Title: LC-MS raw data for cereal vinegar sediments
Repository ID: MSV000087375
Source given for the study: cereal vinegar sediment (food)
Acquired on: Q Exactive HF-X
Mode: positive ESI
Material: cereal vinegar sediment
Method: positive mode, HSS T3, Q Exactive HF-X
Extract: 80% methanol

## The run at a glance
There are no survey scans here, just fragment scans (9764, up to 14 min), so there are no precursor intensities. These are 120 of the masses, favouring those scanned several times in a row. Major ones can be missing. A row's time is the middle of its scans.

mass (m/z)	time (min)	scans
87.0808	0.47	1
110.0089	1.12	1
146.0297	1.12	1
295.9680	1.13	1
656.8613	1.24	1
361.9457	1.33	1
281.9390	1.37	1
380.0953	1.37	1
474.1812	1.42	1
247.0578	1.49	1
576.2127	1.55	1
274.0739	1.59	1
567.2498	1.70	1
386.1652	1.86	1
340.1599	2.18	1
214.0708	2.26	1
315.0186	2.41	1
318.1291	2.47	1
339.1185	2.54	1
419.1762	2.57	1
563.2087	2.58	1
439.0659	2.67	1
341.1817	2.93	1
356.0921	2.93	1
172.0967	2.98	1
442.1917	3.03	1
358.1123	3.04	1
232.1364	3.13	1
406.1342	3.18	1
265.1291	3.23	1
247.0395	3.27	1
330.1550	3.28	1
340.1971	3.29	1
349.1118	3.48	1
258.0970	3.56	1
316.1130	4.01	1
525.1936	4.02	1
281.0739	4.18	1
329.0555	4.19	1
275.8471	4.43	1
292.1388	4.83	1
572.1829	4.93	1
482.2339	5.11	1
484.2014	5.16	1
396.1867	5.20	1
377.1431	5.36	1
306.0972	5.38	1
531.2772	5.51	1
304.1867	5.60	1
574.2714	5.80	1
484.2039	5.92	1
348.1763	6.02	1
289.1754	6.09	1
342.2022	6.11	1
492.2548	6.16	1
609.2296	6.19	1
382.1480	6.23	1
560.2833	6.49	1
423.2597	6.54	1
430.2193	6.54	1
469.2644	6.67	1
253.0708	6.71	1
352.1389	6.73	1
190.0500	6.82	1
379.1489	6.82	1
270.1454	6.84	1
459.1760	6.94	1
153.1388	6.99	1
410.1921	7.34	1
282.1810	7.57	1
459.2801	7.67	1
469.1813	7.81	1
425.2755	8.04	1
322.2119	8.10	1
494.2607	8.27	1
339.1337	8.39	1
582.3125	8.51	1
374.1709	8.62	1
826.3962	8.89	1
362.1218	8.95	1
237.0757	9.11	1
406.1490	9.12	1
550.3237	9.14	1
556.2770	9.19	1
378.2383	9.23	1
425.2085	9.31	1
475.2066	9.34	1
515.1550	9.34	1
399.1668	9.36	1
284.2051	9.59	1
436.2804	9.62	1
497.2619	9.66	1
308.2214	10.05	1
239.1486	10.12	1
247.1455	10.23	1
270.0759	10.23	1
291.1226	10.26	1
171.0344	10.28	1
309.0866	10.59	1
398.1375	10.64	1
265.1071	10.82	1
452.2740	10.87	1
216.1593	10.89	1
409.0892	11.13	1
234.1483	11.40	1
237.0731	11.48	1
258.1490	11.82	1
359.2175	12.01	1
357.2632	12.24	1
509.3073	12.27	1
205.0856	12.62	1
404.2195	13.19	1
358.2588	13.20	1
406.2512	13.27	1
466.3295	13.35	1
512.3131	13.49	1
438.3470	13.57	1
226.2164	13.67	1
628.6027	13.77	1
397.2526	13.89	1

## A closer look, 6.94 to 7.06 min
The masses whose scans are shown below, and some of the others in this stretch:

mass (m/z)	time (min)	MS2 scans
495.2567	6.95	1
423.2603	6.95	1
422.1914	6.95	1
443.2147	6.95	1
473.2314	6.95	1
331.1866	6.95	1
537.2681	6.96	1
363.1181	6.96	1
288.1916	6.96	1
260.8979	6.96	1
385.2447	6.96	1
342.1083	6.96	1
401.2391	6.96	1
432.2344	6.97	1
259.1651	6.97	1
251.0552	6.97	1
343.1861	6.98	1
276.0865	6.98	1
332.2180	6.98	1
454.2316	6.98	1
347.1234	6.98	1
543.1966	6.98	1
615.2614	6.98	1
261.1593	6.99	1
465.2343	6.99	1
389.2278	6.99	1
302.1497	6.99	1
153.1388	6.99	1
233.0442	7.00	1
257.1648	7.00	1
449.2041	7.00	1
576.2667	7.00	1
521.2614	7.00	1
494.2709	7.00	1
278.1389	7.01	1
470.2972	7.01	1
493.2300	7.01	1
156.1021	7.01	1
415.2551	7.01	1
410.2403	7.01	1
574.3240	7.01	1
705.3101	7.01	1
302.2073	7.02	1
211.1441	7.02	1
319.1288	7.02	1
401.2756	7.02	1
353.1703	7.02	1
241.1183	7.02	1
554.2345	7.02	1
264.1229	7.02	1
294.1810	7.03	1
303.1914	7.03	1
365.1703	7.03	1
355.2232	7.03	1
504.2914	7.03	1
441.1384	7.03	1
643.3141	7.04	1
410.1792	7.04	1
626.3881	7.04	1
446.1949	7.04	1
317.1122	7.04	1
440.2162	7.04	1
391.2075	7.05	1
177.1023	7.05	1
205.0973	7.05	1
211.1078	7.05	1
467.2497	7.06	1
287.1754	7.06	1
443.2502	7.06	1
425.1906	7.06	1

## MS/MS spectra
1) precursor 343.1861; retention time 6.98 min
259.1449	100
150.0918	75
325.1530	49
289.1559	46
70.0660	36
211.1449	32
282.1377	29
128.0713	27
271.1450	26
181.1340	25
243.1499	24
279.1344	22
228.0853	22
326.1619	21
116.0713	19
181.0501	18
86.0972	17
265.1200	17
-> Likely formula C16H26N2O6 ([M+H]+, ion C16H27N2O6+).
Annotated peaks:
70.0660 = C4H8N+
86.0972 = C5H12N+
116.0713 = C5H10NO2+
128.0713 = C6H10NO2+
150.0918 = C9H12NO+
181.0501 = C9H9O4+
181.1340 = C10H17N2O+
211.1449 = C11H19N2O2+
243.1499 = C15H19N2O+
259.1449 = C15H19N2O2+
265.1200 = C13H17N2O4+
271.1450 = C16H19N2O2+
279.1344 = C14H19N2O4+
289.1559 = C16H21N2O3+ (3 H2O lost)
325.1530 = C16H23NO6+•
326.1619 = C16H24NO6+ (NH3 lost)

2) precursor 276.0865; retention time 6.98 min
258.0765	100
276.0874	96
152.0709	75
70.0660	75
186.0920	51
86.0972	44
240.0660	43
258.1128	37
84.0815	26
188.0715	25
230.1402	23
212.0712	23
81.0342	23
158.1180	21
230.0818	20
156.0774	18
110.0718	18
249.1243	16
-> Ion formula probably C14H14NO5+.
Annotated peaks:
70.0660 = C4H8N+
81.0342 = C5H5O+
152.0709 = C8H10NO2+
186.0920 = C12H12NO+ (C2H2O4 lost)
188.0715 = C11H10NO2+ (C3H4O3 lost)
212.0712 = C13H10NO2+ (CH2O2 + H2O lost)
230.0818 = C13H12NO3+ (CH2O2 lost)
240.0660 = C14H10NO3+ (2 H2O lost)
258.0765 = C14H12NO4+ (H2O lost)
276.0874 = C14H14NO5+ (precursor)

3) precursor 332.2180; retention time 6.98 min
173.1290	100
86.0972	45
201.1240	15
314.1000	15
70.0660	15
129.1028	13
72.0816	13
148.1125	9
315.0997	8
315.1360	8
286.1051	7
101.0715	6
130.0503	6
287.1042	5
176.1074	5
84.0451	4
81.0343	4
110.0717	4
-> Likely formula C15H29N3O5 ([M+H]+, ion C15H30N3O5+).
Annotated peaks:
70.0660 = C4H8N+
72.0816 = C4H10N+
84.0451 = C4H6NO+
86.0972 = C5H12N+
101.0715 = C4H9N2O+
129.1028 = C6H13N2O+
130.0503 = C5H8NO3+
148.1125 = C10H14N+
173.1290 = C8H17N2O2+
176.1074 = C11H14NO+
201.1240 = C9H17N2O3+

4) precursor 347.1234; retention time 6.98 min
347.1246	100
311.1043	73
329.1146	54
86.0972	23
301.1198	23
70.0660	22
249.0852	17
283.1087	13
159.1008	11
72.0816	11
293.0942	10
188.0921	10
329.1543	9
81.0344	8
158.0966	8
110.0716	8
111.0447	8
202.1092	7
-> Ion formula probably C17H19N2O6+.
Annotated peaks:
70.0660 = C4H8N+
72.0816 = C4H10N+
81.0344 = C5H5O+
86.0972 = C5H12N+
111.0447 = C6H7O2+
158.0966 = C11H12N+
188.0921 = C8H14NO4+
283.1087 = C16H15N2O3+ (CH2O2 + H2O lost)
293.0942 = C17H13N2O3+ (3 H2O lost)
301.1198 = C16H17N2O4+ (CH2O2 lost)
311.1043 = C17H15N2O4+ (2 H2O lost)
329.1146 = C17H17N2O5+ (H2O lost)
347.1246 = C17H19N2O6+ (precursor)

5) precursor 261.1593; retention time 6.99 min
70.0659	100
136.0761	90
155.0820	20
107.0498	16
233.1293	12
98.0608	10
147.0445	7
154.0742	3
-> Ion formula probably C15H21N2O2+. This ion alone may not settle the call.
Annotated peaks:
70.0659 = C4H8N+
98.0608 = C5H8NO+
107.0498 = C7H7O+
136.0761 = C8H10NO+
147.0445 = C9H7O2+
155.0820 = C7H11N2O2+
233.1293 = C13H17N2O2+ (C2H4 lost)

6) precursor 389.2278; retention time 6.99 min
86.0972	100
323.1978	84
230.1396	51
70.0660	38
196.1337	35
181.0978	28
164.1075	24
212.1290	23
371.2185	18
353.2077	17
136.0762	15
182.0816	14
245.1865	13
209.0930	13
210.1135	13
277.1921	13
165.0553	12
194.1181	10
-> Composition C18H33N2O7+; not identified further. Class: Carboxylic acids and derivatives.
Annotated peaks:
70.0660 = C4H8N+
86.0972 = C5H12N+
136.0762 = C8H10NO+
164.1075 = C10H14NO+
165.0553 = C9H9O3+
181.0978 = C9H13N2O2+
182.0816 = C9H12NO3+
194.1181 = C11H16NO2+
196.1337 = C11H18NO2+
209.0930 = C10H13N2O3+
210.1135 = C11H16NO3+
212.1290 = C11H18NO3+
230.1396 = C11H20NO4+
245.1865 = C12H25N2O3+
277.1921 = C16H25N2O2+
323.1978 = C17H27N2O4+
353.2077 = C18H29N2O5+ (2 H2O lost)
371.2185 = C18H31N2O6+ (H2O lost)

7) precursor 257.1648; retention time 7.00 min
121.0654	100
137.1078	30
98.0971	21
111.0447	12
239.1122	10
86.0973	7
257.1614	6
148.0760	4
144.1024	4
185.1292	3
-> Composition C16H21N2O+; not identified further.
Annotated peaks:
86.0973 = C5H12N+
98.0971 = C6H12N+
121.0654 = C8H9O+
137.1078 = C8H13N2+
148.0760 = C9H10NO+

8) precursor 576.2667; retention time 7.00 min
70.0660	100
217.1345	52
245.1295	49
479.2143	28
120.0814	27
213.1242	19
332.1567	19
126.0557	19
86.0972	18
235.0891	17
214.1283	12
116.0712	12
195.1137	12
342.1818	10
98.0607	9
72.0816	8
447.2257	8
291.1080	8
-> Likely formula C27H37N5O9 ([M+H]+, ion C27H38N5O9+).
Annotated peaks:
70.0660 = C4H8N+
72.0816 = C4H10N+
86.0972 = C5H12N+
98.0607 = C5H8NO+
116.0712 = C5H10NO2+
120.0814 = C8H10N+
126.0557 = C6H8NO2+
195.1137 = C10H15N2O2+
213.1242 = C10H17N2O3+
217.1345 = C13H17N2O+
245.1295 = C14H17N2O2+
291.1080 = C12H19O8+
342.1818 = C19H24N3O3+
447.2257 = C22H31N4O6+
479.2143 = C22H31N4O8+ (C5H7NO lost)

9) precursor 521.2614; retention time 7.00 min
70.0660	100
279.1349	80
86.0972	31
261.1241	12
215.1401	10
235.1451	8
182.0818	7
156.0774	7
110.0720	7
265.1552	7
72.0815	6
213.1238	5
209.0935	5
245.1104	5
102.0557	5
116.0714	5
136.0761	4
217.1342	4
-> Likely formula C25H36N4O8 ([M+H]+, ion C25H37N4O8+).
Annotated peaks:
70.0660 = C4H8N+
72.0815 = C4H10N+
86.0972 = C5H12N+
102.0557 = C4H8NO2+
110.0720 = C5H8N3+
116.0714 = C5H10NO2+
136.0761 = C8H10NO+
156.0774 = C6H10N3O2+
182.0818 = C9H12NO3+
209.0935 = C10H13N2O3+
213.1238 = C10H17N2O3+
215.1401 = C10H19N2O3+
217.1342 = C13H17N2O+
235.1451 = C13H19N2O2+
245.1104 = C5H17N4O7+
261.1241 = C14H17N2O3+
265.1552 = C14H21N2O3+
279.1349 = C14H19N2O4+

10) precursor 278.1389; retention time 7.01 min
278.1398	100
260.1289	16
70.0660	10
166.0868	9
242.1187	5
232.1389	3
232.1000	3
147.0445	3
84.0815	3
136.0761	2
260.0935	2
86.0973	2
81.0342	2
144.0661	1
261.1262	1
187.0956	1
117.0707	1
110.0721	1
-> Likely formula C15H19NO4 ([M+H]+, ion C15H20NO4+).
Annotated peaks:
70.0660 = C4H8N+
81.0342 = C5H5O+
84.0815 = C5H10N+
86.0973 = C5H12N+
117.0707 = C9H9+
136.0761 = C8H10NO+
144.0661 = C6H10NO3+
147.0445 = C9H7O2+
166.0868 = C9H12NO2+
242.1187 = C15H16NO2+ (2 H2O lost)
260.1289 = C15H18NO3+ (H2O lost)
278.1398 = C15H20NO4+ (precursor)

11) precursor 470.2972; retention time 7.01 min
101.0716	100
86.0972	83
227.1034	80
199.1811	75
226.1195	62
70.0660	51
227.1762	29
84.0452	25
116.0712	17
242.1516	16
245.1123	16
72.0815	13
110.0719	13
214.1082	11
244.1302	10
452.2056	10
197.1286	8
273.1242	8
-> Likely formula C22H39N5O6 ([M+H]+, ion C22H40N5O6+).
Annotated peaks:
70.0660 = C4H8N+
72.0815 = C4H10N+
84.0452 = C4H6NO+
86.0972 = C5H12N+
101.0716 = C4H9N2O+
110.0719 = C5H8N3+
116.0712 = C5H10NO2+
197.1286 = C10H17N2O2+
199.1811 = C11H23N2O+
214.1082 = C10H16NO4+
226.1195 = C10H16N3O3+
227.1034 = C10H15N2O4+
227.1762 = C12H23N2O2+
242.1516 = C11H20N3O3+
244.1302 = C10H18N3O4+
245.1123 = C8H15N5O4+•

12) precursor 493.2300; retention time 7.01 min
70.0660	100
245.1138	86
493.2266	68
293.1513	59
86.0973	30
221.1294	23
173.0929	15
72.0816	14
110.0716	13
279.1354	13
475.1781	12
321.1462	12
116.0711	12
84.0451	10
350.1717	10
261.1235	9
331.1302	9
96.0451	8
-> Low-mass fragments fit 173.0929 C7H13N2O3+, 116.0711 C5H10NO2+, 110.0716 C5H8N3+, 96.0451 C5H6NO+, 86.0973 C5H12N+, 84.0451 C4H6NO+, 72.0816 C4H10N+, 70.0660 C4H8N+. No confident formula. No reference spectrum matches.

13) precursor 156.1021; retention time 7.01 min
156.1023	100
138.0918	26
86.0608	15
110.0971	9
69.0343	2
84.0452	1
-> Likely formula C8H13NO2 ([M+H]+, ion C8H14NO2+).
Annotated peaks:
69.0343 = C4H5O+ (C4H9NO lost)
86.0608 = C4H8NO+ (C4H6O lost)
110.0971 = C7H12N+ (CH2O2 lost)
138.0918 = C8H12NO+ (H2O lost)
156.1023 = C8H14NO2+ (precursor)

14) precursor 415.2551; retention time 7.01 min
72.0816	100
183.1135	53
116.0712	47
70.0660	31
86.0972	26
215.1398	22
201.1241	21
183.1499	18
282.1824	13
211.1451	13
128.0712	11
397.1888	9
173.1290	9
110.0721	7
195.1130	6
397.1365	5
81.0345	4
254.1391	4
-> Likely formula C19H34N4O6 ([M+H]+, ion C19H35N4O6+).
Annotated peaks:
70.0660 = C4H8N+
72.0816 = C4H10N+
81.0345 = C5H5O+
86.0972 = C5H12N+
110.0721 = C5H8N3+
116.0712 = C5H10NO2+
128.0712 = C6H10NO2+
173.1290 = C8H17N2O2+
183.1135 = C9H15N2O2+
183.1499 = C10H19N2O+
195.1130 = C10H15N2O2+
201.1241 = C9H17N2O3+
211.1451 = C11H19N2O2+
215.1398 = C10H19N2O3+
254.1391 = C13H20NO4+
282.1824 = C14H24N3O3+

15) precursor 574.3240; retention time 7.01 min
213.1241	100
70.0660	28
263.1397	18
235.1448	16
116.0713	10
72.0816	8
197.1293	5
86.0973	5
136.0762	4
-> Composition C29H44N5O7+; not identified further. Class: Polypeptides.
Annotated peaks:
70.0660 = C4H8N+
72.0816 = C4H10N+
86.0973 = C5H12N+
116.0713 = C5H10NO2+
197.1293 = C10H17N2O2+
213.1241 = C10H17N2O3+
235.1448 = C13H19N2O2+
263.1397 = C14H19N2O3+

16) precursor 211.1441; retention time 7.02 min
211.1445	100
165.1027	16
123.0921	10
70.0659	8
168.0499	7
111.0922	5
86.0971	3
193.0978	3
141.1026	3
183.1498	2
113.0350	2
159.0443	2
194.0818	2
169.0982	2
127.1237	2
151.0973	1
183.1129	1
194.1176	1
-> Likely formula C11H18N2O2 ([M+H]+, ion C11H19N2O2+).
Annotated peaks:
70.0659 = C4H8N+
86.0971 = C5H12N+
111.0922 = C6H11N2+
113.0350 = C4H5N2O2+ (C7H14 lost)
123.0921 = C7H11N2+ (C4H8O2 lost)
127.1237 = C7H15N2+ (C4H4O2 lost)
141.1026 = C7H13N2O+ (C4H6O lost)
165.1027 = C9H13N2O+ (C2H6O lost)
169.0982 = C8H13N2O2+ (C3H6 lost)
183.1129 = C9H15N2O2+ (C2H4 lost)
183.1498 = C10H19N2O+ (CO lost)
194.1176 = C11H16NO2+ (NH3 lost)
211.1445 = C11H19N2O2+ (precursor)

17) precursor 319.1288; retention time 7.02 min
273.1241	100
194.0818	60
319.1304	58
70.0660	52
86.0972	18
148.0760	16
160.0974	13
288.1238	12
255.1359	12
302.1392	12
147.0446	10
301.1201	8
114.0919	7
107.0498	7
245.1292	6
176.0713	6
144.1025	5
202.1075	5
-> Likely formula C16H18N2O5 ([M+H]+, ion C16H19N2O5+).
Annotated peaks:
70.0660 = C4H8N+
86.0972 = C5H12N+
107.0498 = C7H7O+
114.0919 = C6H12NO+
144.1025 = C7H14NO2+
147.0446 = C9H7O2+
148.0760 = C9H10NO+
160.0974 = C7H14NO3+
176.0713 = C10H10NO2+
194.0818 = C10H12NO3+
245.1292 = C14H17N2O2+ (C2H2O3 lost)
273.1241 = C15H17N2O3+ (CH2O2 lost)
301.1201 = C16H17N2O4+ (H2O lost)
319.1304 = C16H19N2O5+ (precursor)

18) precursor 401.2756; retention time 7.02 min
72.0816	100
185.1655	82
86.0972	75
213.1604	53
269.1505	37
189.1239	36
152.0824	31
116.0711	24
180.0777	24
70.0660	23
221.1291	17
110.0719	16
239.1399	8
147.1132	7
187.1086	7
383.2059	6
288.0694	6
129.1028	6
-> Likely formula C19H36N4O5 ([M+H]+, ion C19H37N4O5+). Class: Polypeptides.
Annotated peaks:
70.0660 = C4H8N+
72.0816 = C4H10N+
86.0972 = C5H12N+
110.0719 = C5H8N3+
116.0711 = C5H10NO2+
129.1028 = C6H13N2O+
147.1132 = C6H15N2O2+
152.0824 = C7H10N3O+
180.0777 = C8H10N3O2+
185.1655 = C10H21N2O+
187.1086 = C8H15N2O3+
189.1239 = C8H17N2O3+
213.1604 = C11H21N2O2+
239.1399 = C12H19N2O3+
269.1505 = C13H21N2O4+

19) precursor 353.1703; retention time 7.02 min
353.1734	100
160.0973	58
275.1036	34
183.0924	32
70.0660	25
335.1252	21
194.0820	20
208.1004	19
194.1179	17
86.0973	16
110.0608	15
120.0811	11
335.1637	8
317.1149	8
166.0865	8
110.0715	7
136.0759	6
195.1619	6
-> Likely formula C17H24N2O6 ([M+H]+, ion C17H25N2O6+).
Annotated peaks:
70.0660 = C4H8N+
86.0973 = C5H12N+
110.0608 = C6H8NO+
120.0811 = C8H10N+
136.0759 = C8H10NO+
160.0973 = C7H14NO3+
166.0865 = C9H12NO2+
183.0924 = C12H11N2+
194.0820 = C10H12NO3+
194.1179 = C11H16NO2+
208.1004 = C14H12N2+•
275.1036 = C14H15N2O4+
353.1734 = C17H25N2O6+ (precursor)

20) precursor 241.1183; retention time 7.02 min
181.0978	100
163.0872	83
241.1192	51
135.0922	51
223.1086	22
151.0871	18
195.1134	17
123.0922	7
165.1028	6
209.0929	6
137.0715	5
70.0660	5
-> Likely formula C11H16N2O4 ([M+H]+, ion C11H17N2O4+).
Annotated peaks:
70.0660 = C4H8N+
123.0922 = C7H11N2+
135.0922 = C8H11N2+
137.0715 = C7H9N2O+
151.0871 = C8H11N2O+ (C3H6O3 lost)
163.0872 = C9H11N2O+ (C2H6O3 lost)
165.1028 = C9H13N2O+ (C2H4O3 lost)
181.0978 = C9H13N2O2+ (C2H4O2 lost)
195.1134 = C10H15N2O2+ (CH2O2 lost)
209.0929 = C10H13N2O3+ (CH4O lost)
223.1086 = C11H15N2O3+ (H2O lost)
241.1192 = C11H17N2O4+ (precursor)

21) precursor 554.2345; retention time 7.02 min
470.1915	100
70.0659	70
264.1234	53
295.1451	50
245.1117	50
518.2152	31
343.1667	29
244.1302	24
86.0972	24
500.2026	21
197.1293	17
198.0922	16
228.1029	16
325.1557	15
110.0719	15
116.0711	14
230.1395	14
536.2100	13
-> Likely formula C25H35N3O11 ([M+H]+, ion C25H36N3O11+). Class: Carboxylic acids and derivatives.
Annotated peaks:
70.0659 = C4H8N+
86.0972 = C5H12N+
110.0719 = C5H8N3+
116.0711 = C5H10NO2+
197.1293 = C10H17N2O2+
198.0922 = C13H12NO+
228.1029 = C14H14NO2+
230.1395 = C11H20NO4+
244.1302 = C10H18N3O4+
264.1234 = C14H18NO4+
295.1451 = C18H19N2O2+
325.1557 = C19H21N2O3+
343.1667 = C19H23N2O4+
470.1915 = C21H30N2O10+•
500.2026 = C22H32N2O11+•
518.2152 = C25H32N3O9+ (2 H2O lost)

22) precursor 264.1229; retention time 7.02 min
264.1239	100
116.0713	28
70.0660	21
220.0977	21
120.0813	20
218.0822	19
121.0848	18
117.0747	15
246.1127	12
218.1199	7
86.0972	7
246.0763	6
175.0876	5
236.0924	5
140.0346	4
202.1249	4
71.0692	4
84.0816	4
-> Composition C14H18NO4+; not identified further. Class: Carboxylic acids and derivatives. Possibly formed in the source.
Annotated peaks:
70.0660 = C4H8N+
84.0816 = C5H10N+
86.0972 = C5H12N+
116.0713 = C5H10NO2+
120.0813 = C8H10N+
140.0346 = C6H6NO3+
218.0822 = C12H12NO3+ (C2H6O lost)
220.0977 = C12H14NO3+ (C2H4O lost)
236.0924 = C12H14NO4+ (C2H4 lost)
246.1127 = C14H16NO3+ (H2O lost)
264.1239 = C14H18NO4+ (precursor)

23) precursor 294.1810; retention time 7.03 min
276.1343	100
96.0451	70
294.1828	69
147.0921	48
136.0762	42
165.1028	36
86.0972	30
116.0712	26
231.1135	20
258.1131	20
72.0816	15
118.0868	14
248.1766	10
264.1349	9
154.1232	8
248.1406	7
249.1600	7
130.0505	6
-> Precursor loses CH2O2 to 248.1766. Low-mass fragments fit 165.1028 C9H13N2O+, 154.1232 C9H16NO+, 147.0921 C9H11N2+, 136.0762 C8H10NO+, 130.0505 C5H8NO3+, 118.0868 C5H12NO2+, 116.0712 C5H10NO2+, 96.0451 C5H6NO+, 86.0972 C5H12N+, 72.0816 C4H10N+. No confident formula. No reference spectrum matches.

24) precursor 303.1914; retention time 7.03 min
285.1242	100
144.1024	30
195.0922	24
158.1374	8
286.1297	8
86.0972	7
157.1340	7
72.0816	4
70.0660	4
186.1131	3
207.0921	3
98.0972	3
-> Ion formula probably C14H27N2O5+. The call may need more than this one scan. Some main peaks are unassigned, so the spectrum may be mixed.

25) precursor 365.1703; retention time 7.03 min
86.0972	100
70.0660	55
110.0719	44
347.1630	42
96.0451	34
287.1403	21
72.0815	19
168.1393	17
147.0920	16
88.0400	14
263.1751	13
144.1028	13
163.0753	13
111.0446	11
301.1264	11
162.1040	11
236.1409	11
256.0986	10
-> Low-mass fragments fit 168.1393 C10H18NO+, 147.0920 C9H11N2+, 144.1028 C7H14NO2+, 111.0446 C6H7O2+, 110.0719 C5H8N3+, 96.0451 C5H6NO+, 88.0400 C3H6NO2+, 86.0972 C5H12N+, 72.0815 C4H10N+, 70.0660 C4H8N+. No confident formula. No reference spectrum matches.

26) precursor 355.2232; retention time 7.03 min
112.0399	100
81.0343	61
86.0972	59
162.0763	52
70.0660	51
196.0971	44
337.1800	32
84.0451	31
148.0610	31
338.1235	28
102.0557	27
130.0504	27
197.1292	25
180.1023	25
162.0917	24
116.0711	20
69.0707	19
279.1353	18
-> Low-mass fragments fit 148.0610 C5H10NO4+, 130.0504 C5H8NO3+, 116.0711 C5H10NO2+, 112.0399 C5H6NO2+, 102.0557 C4H8NO2+, 86.0972 C5H12N+, 84.0451 C4H6NO+, 81.0343 C5H5O+, 70.0660 C4H8N+, 69.0707 C5H9+. Tentative formulas, best first: C18H31N2O5+, score 0.14. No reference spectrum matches.

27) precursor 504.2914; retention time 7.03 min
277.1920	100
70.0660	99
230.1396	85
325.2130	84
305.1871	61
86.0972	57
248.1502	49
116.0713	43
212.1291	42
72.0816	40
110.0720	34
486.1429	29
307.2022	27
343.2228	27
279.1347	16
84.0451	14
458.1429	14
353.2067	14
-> Likely formula C23H41N3O9 ([M+H]+, ion C23H42N3O9+).
Annotated peaks:
70.0660 = C4H8N+
72.0816 = C4H10N+
84.0451 = C4H6NO+
86.0972 = C5H12N+
110.0720 = C5H8N3+
116.0713 = C5H10NO2+
212.1291 = C11H18NO3+
230.1396 = C11H20NO4+
248.1502 = C11H22NO5+
277.1920 = C16H25N2O2+
307.2022 = C17H27N2O3+
325.2130 = C17H29N2O4+

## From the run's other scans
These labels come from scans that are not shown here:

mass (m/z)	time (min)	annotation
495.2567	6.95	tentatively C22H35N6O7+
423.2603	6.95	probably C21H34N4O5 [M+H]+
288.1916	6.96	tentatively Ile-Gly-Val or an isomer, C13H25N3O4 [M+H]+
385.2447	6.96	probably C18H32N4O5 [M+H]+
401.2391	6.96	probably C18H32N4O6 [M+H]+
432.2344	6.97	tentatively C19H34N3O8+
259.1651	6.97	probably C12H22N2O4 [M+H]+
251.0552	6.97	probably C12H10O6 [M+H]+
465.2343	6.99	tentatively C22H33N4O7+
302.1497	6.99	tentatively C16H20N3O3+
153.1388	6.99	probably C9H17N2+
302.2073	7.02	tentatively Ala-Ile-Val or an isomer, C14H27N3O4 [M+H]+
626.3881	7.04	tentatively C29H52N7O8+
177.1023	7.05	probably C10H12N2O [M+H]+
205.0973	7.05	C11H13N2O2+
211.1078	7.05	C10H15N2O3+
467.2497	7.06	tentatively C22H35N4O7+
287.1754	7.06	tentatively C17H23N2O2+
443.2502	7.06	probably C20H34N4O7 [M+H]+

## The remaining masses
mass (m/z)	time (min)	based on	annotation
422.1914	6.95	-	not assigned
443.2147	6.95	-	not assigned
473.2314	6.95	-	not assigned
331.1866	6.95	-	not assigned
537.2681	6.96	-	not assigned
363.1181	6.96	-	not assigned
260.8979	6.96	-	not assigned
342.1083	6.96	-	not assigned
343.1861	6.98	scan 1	probably C16H26N2O6 [M+H]+
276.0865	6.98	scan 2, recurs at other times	tentatively C14H14NO5+ (perhaps background, or a peak's tail)
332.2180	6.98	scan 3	probably C15H29N3O5 [M+H]+
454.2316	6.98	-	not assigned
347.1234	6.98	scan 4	tentatively C17H19N2O6+
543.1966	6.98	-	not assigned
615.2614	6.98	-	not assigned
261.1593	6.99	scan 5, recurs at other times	tentatively C15H21N2O2+ (perhaps background, or a peak's tail)
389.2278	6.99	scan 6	C18H33N2O7+
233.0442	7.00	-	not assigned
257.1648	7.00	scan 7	C16H21N2O+
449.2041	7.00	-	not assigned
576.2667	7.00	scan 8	probably C27H37N5O9 [M+H]+
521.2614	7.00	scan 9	probably C25H36N4O8 [M+H]+
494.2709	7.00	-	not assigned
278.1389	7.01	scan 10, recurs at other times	probably C15H19NO4 [M+H]+ (perhaps background, or a peak's tail)
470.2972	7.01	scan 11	probably C22H39N5O6 [M+H]+
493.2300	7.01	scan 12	not assigned
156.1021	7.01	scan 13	probably C8H13NO2 [M+H]+
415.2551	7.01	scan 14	probably C19H34N4O6 [M+H]+
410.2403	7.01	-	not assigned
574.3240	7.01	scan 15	C29H44N5O7+
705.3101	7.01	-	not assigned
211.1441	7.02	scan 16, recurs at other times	probably C11H18N2O2 [M+H]+ (perhaps background, or a peak's tail)
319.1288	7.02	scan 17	probably C16H18N2O5 [M+H]+
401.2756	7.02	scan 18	probably C19H36N4O5 [M+H]+
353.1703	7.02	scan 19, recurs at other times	probably C17H24N2O6 [M+H]+ (perhaps background, or a peak's tail)
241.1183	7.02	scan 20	probably C11H16N2O4 [M+H]+
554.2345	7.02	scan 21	probably C25H35N3O11 [M+H]+
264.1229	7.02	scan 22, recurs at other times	C14H18NO4+ (perhaps background, or a peak's tail)
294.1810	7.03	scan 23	not assigned
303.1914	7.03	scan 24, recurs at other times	tentatively C14H27N2O5+ (the spectrum may be mixed) (perhaps background, or a peak's tail)
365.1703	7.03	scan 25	not assigned
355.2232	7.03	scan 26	not assigned
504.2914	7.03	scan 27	probably C23H41N3O9 [M+H]+
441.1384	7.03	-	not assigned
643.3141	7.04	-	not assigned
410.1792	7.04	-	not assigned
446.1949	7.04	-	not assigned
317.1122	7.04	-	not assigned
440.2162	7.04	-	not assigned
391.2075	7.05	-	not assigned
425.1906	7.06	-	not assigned